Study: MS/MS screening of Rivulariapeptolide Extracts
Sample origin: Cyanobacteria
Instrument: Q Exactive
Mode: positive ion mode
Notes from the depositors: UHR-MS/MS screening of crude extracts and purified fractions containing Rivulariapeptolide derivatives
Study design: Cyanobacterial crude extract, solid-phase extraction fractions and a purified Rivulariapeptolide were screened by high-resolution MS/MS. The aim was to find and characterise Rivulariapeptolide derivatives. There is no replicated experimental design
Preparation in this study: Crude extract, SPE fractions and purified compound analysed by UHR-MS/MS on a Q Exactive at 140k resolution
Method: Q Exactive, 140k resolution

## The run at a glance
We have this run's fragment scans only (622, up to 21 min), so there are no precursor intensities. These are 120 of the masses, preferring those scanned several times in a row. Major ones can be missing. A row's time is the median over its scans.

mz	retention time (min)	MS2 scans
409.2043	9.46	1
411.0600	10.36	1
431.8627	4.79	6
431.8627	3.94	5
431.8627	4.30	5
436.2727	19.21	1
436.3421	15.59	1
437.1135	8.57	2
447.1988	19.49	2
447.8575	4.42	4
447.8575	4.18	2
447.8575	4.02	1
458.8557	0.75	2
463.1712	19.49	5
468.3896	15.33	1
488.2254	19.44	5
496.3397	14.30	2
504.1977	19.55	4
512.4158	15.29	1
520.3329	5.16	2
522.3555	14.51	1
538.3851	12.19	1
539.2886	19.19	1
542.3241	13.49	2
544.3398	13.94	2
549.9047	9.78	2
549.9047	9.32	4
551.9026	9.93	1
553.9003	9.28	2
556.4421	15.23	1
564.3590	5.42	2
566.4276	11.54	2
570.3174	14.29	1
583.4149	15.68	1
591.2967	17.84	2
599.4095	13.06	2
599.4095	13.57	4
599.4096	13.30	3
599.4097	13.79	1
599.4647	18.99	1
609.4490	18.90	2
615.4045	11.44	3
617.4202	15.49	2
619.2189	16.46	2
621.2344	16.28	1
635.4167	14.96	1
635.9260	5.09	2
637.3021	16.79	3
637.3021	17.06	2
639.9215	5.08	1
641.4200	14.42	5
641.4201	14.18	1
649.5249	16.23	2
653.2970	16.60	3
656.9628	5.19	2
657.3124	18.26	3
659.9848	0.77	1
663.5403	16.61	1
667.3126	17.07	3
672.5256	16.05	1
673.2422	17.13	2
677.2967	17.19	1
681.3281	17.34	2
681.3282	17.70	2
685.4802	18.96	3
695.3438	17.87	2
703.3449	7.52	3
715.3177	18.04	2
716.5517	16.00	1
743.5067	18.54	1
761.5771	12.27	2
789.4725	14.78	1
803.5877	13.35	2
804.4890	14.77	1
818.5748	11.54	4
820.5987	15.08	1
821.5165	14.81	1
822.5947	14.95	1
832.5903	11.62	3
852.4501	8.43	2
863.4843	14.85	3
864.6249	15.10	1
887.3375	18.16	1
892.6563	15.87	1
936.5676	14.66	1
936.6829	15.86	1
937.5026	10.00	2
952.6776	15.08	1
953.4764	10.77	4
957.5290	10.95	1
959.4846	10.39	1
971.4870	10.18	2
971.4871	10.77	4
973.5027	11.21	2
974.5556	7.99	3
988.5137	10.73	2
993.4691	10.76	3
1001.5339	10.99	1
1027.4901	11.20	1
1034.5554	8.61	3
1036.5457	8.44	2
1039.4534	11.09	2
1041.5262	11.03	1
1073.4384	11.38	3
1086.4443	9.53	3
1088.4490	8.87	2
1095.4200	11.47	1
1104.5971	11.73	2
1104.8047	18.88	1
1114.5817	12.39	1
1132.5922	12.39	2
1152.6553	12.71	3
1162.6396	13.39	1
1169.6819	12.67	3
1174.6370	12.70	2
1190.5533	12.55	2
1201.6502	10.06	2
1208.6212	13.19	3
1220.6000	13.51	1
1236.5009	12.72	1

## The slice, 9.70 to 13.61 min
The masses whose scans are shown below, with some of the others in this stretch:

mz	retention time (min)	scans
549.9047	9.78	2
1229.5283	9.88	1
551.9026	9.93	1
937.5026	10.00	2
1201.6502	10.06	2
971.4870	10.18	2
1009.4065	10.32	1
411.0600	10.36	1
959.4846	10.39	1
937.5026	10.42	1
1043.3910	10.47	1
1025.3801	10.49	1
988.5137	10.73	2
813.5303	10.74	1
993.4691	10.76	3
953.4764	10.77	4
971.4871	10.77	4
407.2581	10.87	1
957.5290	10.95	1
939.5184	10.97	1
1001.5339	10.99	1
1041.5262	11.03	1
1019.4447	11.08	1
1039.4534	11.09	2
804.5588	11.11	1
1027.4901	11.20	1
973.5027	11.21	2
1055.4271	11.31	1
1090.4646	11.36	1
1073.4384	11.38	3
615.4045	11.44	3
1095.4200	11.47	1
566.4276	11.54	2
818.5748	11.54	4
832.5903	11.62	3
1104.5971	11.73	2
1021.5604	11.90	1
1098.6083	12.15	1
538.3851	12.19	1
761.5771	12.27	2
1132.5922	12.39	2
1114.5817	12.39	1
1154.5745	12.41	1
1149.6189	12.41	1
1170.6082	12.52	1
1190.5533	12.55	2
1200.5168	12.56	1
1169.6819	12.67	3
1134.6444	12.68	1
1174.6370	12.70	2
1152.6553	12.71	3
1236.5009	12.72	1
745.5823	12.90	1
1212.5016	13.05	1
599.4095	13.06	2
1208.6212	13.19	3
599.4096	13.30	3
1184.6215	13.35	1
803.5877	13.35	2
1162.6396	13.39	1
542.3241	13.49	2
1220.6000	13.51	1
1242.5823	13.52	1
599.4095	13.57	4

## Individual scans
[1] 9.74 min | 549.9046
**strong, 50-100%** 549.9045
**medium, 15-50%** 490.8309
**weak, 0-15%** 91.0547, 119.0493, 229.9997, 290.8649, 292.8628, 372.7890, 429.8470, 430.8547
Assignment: Precursor loses C3H9N to 490.8309. Low-mass fragments fit 91.0547 C7H7+. Possible markers: 91.0547 (benzyl or tropylium).

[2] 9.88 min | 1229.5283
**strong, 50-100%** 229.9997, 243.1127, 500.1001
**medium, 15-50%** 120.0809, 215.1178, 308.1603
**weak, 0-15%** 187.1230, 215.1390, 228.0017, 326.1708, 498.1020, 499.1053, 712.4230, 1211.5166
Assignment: Precursor loses H2O to 1211.5166. Low-mass fragments fit 120.0809 C8H10N+. Possible markers: 120.0809 (phenylalanine immonium).

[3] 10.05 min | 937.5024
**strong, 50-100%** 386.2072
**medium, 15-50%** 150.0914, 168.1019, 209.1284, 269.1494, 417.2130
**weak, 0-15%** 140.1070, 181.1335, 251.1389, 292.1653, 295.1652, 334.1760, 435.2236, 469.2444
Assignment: Tentative composition C47H69N8O12+. Confidence 0.66.
Fragment ions:
386.2072 C21H28N3O4+
334.1760 C17H24N3O4+
295.1652 C15H23N2O4+
292.1653 C15H22N3O3+
269.1494 C13H21N2O4+
251.1389 C13H19N2O3+
209.1284 C11H17N2O2+
181.1335 C10H17N2O+
168.1019 C9H14NO2+
150.0914 C9H12NO+
140.1070 C8H14NO+

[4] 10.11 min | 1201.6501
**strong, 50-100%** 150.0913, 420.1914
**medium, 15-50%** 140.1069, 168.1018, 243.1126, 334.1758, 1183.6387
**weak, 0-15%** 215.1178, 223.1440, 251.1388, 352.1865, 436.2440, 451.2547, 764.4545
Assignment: Tentative composition C61H89N10O15+. Confidence 0.52.
Fragment ions:
1183.6387 C61H87N10O14+ loss of H2O
436.2440 C22H34N3O6+
420.1914 C24H26N3O4+
352.1865 C17H26N3O5+
334.1758 C17H24N3O4+
251.1388 C13H19N2O3+
243.1126 C14H15N2O2+
223.1440 C12H19N2O2+
215.1178 C13H15N2O+
168.1018 C9H14NO2+
150.0913 C9H12NO+
140.1069 C8H14NO+

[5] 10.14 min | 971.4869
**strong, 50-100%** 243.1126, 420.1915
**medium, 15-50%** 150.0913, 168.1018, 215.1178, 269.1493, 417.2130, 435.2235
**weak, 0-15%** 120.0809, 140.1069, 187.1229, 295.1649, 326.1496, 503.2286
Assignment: Composition C50H67N8O12+; not identified further. Confidence 0.94.
Fragment ions:
420.1915 C24H26N3O4+
326.1496 C18H20N3O3+
295.1649 C15H23N2O4+
269.1493 C13H21N2O4+
243.1126 C14H15N2O2+
215.1178 C13H15N2O+
187.1229 C12H15N2+
168.1018 C9H14NO2+
150.0913 C9H12NO+
140.1069 C8H14NO+
120.0809 C8H10N+

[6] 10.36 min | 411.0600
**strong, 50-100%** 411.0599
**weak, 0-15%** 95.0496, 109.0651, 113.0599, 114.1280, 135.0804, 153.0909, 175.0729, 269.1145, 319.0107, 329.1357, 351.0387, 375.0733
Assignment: Precursor loses C2H4O2 to 351.0387. Low-mass fragments fit 135.0804 C9H11O+, 114.1280 C7H16N+, 113.0599 C6H9O2+, 109.0651 C7H9O+.

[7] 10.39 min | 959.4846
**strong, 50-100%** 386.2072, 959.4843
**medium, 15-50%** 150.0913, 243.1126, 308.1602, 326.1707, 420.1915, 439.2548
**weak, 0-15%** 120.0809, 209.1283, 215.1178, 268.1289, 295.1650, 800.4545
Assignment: Low-mass fragments fit 150.0913 C9H12NO+, 120.0809 C8H10N+.

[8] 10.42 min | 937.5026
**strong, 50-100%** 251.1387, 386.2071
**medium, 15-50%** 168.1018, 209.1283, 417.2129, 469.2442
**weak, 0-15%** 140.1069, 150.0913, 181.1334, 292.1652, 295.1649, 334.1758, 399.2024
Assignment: Tentative composition C47H69N8O12+. Confidence 0.66.
Fragment ions:
386.2071 C21H28N3O4+
334.1758 C17H24N3O4+
295.1649 C15H23N2O4+
292.1652 C15H22N3O3+
251.1387 C13H19N2O3+
209.1283 C11H17N2O2+
181.1334 C10H17N2O+
168.1018 C9H14NO2+
150.0913 C9H12NO+
140.1069 C8H14NO+

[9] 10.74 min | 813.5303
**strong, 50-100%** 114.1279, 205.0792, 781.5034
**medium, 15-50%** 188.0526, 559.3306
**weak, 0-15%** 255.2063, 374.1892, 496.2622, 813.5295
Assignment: Precursor loses CH4O to 781.5034. Low-mass fragments fit 114.1279 C7H16N+.

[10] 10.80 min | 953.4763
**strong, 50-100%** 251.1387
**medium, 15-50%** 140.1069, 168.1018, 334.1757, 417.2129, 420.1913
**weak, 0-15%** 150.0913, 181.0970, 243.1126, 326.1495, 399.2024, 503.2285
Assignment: Low-mass fragments fit 150.0913 C9H12NO+, 140.1069 C8H14NO+.

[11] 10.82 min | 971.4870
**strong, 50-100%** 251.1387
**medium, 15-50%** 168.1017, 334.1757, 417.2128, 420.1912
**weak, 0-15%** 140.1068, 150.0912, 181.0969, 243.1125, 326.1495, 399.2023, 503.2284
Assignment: Low-mass fragments fit 150.0912 C9H12NO+, 140.1068 C8H14NO+.

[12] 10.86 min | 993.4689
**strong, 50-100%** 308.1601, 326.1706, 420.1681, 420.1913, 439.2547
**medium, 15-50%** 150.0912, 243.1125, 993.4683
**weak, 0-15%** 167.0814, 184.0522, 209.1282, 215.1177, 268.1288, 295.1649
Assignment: Low-mass fragments fit 167.0814 C8H11N2O2+, 150.0912 C9H12NO+.

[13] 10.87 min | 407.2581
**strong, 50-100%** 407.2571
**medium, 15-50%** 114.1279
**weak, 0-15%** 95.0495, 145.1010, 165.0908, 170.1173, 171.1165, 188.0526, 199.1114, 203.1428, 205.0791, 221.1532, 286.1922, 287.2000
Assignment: Low-mass fragments fit 171.1165 C13H15+, 170.1173 C9H16NO2+, 145.1010 C11H13+, 114.1279 C7H16N+, 95.0495 C6H7O+.

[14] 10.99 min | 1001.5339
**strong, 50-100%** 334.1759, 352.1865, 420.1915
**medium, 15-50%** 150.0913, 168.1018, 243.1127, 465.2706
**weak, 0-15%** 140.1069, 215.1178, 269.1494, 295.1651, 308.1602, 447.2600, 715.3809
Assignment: Low-mass fragments fit 150.0913 C9H12NO+, 140.1069 C8H14NO+.

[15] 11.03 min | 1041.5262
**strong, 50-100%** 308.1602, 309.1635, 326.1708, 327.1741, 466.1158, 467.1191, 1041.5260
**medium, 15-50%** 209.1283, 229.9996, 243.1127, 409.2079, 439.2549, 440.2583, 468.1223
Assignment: Unknown.

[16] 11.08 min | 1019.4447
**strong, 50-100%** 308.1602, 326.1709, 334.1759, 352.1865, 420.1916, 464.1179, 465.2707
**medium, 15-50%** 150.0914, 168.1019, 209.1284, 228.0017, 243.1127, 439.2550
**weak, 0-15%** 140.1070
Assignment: Low-mass fragments fit 150.0914 C9H12NO+, 140.1070 C8H14NO+.

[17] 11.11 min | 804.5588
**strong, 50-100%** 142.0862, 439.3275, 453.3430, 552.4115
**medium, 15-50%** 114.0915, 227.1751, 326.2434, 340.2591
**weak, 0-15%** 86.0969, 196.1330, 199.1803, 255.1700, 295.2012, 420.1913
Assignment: Low-mass fragments fit 142.0862 C7H12NO2+, 114.0915 C6H12NO+, 86.0969 C5H12N+.

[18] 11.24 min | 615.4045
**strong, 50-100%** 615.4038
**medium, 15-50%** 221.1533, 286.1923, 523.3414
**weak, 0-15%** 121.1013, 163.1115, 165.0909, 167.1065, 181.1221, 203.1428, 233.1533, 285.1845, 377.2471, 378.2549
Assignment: Tentative composition C40H55O5+. Confidence 0.56.
Fragment ions:
615.4038 C40H55O5+ (precursor)
523.3414 C33H47O5+ loss of C7H8
378.2549 C26H34O2+•
377.2471 C26H33O2+
286.1923 C19H26O2+•
285.1845 C19H25O2+
233.1533 C15H21O2+
221.1533 C14H21O2+
203.1428 C14H19O+
181.1221 C11H17O2+
167.1065 C10H15O2+
165.0909 C10H13O2+
163.1115 C11H15O+
121.1013 C9H13+

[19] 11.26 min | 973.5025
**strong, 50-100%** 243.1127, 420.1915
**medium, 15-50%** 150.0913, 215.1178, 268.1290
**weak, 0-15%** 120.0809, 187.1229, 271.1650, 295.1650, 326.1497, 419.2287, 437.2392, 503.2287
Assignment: Low-mass fragments fit 150.0913 C9H12NO+, 120.0809 C8H10N+.

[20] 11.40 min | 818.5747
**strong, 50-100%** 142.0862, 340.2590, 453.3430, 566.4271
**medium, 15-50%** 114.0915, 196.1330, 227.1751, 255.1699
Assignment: Low-mass fragments fit 142.0862 C7H12NO2+, 114.0915 C6H12NO+.

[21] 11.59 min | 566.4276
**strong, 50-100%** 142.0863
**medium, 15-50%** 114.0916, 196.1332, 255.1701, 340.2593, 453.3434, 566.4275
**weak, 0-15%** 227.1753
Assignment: Low-mass fragments fit 142.0863 C7H12NO2+, 114.0916 C6H12NO+.

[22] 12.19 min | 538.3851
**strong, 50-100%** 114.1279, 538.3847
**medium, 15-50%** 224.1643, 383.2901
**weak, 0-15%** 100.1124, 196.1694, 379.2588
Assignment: Tentative composition C29H52N3O6+. Confidence 0.58.
Fragment ions:
538.3847 C29H52N3O6+ (precursor)
383.2901 C21H39N2O4+
379.2588 C21H35N2O4+
224.1643 C13H22NO2+
114.1279 C7H16N+

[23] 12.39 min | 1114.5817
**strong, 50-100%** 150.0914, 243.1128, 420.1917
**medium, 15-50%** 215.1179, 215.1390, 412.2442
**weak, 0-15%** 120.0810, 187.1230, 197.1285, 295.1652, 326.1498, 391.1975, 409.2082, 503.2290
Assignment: Low-mass fragments fit 150.0914 C9H12NO+, 120.0810 C8H10N+.

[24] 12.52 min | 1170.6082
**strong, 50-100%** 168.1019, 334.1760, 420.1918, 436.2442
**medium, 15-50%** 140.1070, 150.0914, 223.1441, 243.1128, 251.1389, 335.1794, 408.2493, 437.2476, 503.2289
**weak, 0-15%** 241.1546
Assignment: Low-mass fragments fit 168.1019 C9H14NO2+, 150.0914 C9H12NO+, 140.1070 C8H14NO+.

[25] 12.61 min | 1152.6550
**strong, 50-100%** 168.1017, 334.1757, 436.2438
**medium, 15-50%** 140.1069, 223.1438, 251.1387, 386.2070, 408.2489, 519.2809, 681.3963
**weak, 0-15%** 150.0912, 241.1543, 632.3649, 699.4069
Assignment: Low-mass fragments fit 150.0912 C9H12NO+, 140.1069 C8H14NO+.

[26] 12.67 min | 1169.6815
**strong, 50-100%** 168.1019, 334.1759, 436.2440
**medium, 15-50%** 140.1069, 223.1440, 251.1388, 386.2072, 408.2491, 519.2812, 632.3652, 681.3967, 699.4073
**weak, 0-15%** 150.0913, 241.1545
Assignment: Low-mass fragments fit 150.0913 C9H12NO+, 140.1069 C8H14NO+.

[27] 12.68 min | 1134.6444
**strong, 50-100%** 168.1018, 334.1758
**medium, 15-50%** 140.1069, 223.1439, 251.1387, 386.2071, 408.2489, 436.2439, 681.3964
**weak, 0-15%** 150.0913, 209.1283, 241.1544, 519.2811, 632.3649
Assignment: Low-mass fragments fit 150.0913 C9H12NO+, 140.1069 C8H14NO+.

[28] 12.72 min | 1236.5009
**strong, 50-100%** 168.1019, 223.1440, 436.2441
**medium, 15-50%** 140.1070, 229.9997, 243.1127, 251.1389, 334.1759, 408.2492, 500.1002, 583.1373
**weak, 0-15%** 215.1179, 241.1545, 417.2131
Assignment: Low-mass fragments fit 140.1070 C8H14NO+.

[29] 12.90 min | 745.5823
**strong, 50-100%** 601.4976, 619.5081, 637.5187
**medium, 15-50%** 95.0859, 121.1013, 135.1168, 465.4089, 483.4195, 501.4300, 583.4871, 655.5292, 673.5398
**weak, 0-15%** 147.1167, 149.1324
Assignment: Low-mass fragments fit 149.1324 C11H17+, 147.1167 C11H15+, 135.1168 C10H15+, 121.1013 C9H13+, 95.0859 C7H11+.

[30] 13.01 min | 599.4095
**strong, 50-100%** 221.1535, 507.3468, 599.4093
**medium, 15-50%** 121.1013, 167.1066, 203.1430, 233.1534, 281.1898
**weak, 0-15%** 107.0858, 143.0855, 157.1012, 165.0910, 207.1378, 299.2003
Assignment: Composition C40H55O4+; not identified further. Confidence 0.95.
Fragment ions:
599.4093 C40H55O4+ (precursor)
507.3468 C33H47O4+ loss of C7H8
299.2003 C20H27O2+
281.1898 C20H25O+
233.1534 C15H21O2+
221.1535 C14H21O2+
207.1378 C13H19O2+
203.1430 C14H19O+
167.1066 C10H15O2+
165.0910 C10H13O2+
157.1012 C12H13+
143.0855 C11H11+
121.1013 C9H13+
107.0858 C8H11+

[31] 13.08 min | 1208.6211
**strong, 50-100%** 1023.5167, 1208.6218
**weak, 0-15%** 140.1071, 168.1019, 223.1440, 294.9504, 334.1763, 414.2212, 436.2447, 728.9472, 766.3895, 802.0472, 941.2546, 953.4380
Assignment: Low-mass fragments fit 168.1019 C9H14NO2+, 140.1071 C8H14NO+.

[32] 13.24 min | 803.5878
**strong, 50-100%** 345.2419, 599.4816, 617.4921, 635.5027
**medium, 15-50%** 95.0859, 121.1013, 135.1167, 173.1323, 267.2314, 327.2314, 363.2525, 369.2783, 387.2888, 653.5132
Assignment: Low-mass fragments fit 173.1323 C13H17+, 135.1167 C10H15+, 121.1013 C9H13+, 95.0859 C7H11+.

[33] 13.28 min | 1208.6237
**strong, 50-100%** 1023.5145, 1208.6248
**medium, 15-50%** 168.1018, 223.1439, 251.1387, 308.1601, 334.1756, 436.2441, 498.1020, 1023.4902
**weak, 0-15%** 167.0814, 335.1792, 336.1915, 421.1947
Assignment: Low-mass fragments fit 167.0814 C8H11N2O2+.

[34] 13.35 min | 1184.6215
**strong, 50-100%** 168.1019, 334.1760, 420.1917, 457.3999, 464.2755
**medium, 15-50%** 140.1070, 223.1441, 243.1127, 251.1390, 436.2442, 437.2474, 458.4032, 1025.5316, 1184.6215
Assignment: Low-mass fragments fit 140.1070 C8H14NO+.

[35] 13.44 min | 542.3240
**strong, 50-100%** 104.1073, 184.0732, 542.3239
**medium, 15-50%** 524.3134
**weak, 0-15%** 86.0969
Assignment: lysophosphatidylcholine; LPC 20:5; C28H48NO7P; [M+H]+. Double-bond position and branching are not determined.
Fragment ions:
542.3239 C28H49NO7P+ (precursor)
524.3134 C28H47NO6P+ loss of H2O
184.0732 C5H15NO4P+
104.1073 C5H14NO+
86.0969 C5H12N+

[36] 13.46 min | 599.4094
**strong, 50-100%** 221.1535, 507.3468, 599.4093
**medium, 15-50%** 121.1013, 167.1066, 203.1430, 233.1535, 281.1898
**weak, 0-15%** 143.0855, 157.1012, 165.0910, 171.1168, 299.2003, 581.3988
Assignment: Composition C40H55O4+; not identified further. Confidence 0.95.
Fragment ions:
599.4093 C40H55O4+ (precursor)
581.3988 C40H53O3+ loss of H2O
507.3468 C33H47O4+ loss of C7H8
299.2003 C20H27O2+
281.1898 C20H25O+
233.1535 C15H21O2+
221.1535 C14H21O2+
203.1430 C14H19O+
171.1168 C13H15+
167.1066 C10H15O2+
165.0910 C10H13O2+
157.1012 C12H13+
143.0855 C11H11+
121.1013 C9H13+

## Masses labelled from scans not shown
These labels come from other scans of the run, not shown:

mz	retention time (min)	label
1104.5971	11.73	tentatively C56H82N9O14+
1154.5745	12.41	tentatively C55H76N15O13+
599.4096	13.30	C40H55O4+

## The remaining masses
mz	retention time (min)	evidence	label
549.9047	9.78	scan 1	not assigned
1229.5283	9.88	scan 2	not assigned
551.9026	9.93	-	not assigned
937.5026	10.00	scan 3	tentatively C47H69N8O12+
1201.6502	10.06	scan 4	tentatively C61H89N10O15+
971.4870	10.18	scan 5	C50H67N8O12+
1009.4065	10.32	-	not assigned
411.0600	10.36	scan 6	not assigned
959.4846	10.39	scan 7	not assigned
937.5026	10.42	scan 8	tentatively C47H69N8O12+
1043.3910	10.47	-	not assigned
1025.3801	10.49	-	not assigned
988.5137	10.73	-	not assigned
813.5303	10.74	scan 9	not assigned
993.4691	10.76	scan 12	not assigned
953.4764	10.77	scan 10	not assigned
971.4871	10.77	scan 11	not assigned
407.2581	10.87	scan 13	not assigned
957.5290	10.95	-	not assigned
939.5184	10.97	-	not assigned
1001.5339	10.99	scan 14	not assigned
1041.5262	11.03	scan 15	not assigned
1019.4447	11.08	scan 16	not assigned
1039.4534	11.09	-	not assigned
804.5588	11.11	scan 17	not assigned
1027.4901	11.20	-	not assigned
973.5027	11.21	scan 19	not assigned
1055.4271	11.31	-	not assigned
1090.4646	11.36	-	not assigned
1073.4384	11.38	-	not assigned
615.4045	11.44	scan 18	tentatively C40H55O5+
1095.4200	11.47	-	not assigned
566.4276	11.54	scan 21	not assigned
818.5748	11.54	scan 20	not assigned
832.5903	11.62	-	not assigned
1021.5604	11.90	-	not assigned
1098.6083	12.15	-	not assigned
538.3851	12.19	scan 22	tentatively C29H52N3O6+
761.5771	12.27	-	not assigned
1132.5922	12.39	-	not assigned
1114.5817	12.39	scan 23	not assigned
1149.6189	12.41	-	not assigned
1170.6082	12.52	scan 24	not assigned
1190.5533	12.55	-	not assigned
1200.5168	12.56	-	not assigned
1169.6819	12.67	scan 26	not assigned
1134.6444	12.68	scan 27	not assigned
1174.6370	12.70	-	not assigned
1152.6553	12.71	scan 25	not assigned
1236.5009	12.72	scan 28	not assigned
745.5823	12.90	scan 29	not assigned
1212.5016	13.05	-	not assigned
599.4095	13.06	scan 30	C40H55O4+
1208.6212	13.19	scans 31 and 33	not assigned
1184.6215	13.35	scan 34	not assigned
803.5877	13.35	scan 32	not assigned
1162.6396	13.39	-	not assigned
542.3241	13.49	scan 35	LPC 20:5, C28H48NO7P [M+H]+
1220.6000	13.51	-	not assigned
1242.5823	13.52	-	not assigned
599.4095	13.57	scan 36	C40H55O4+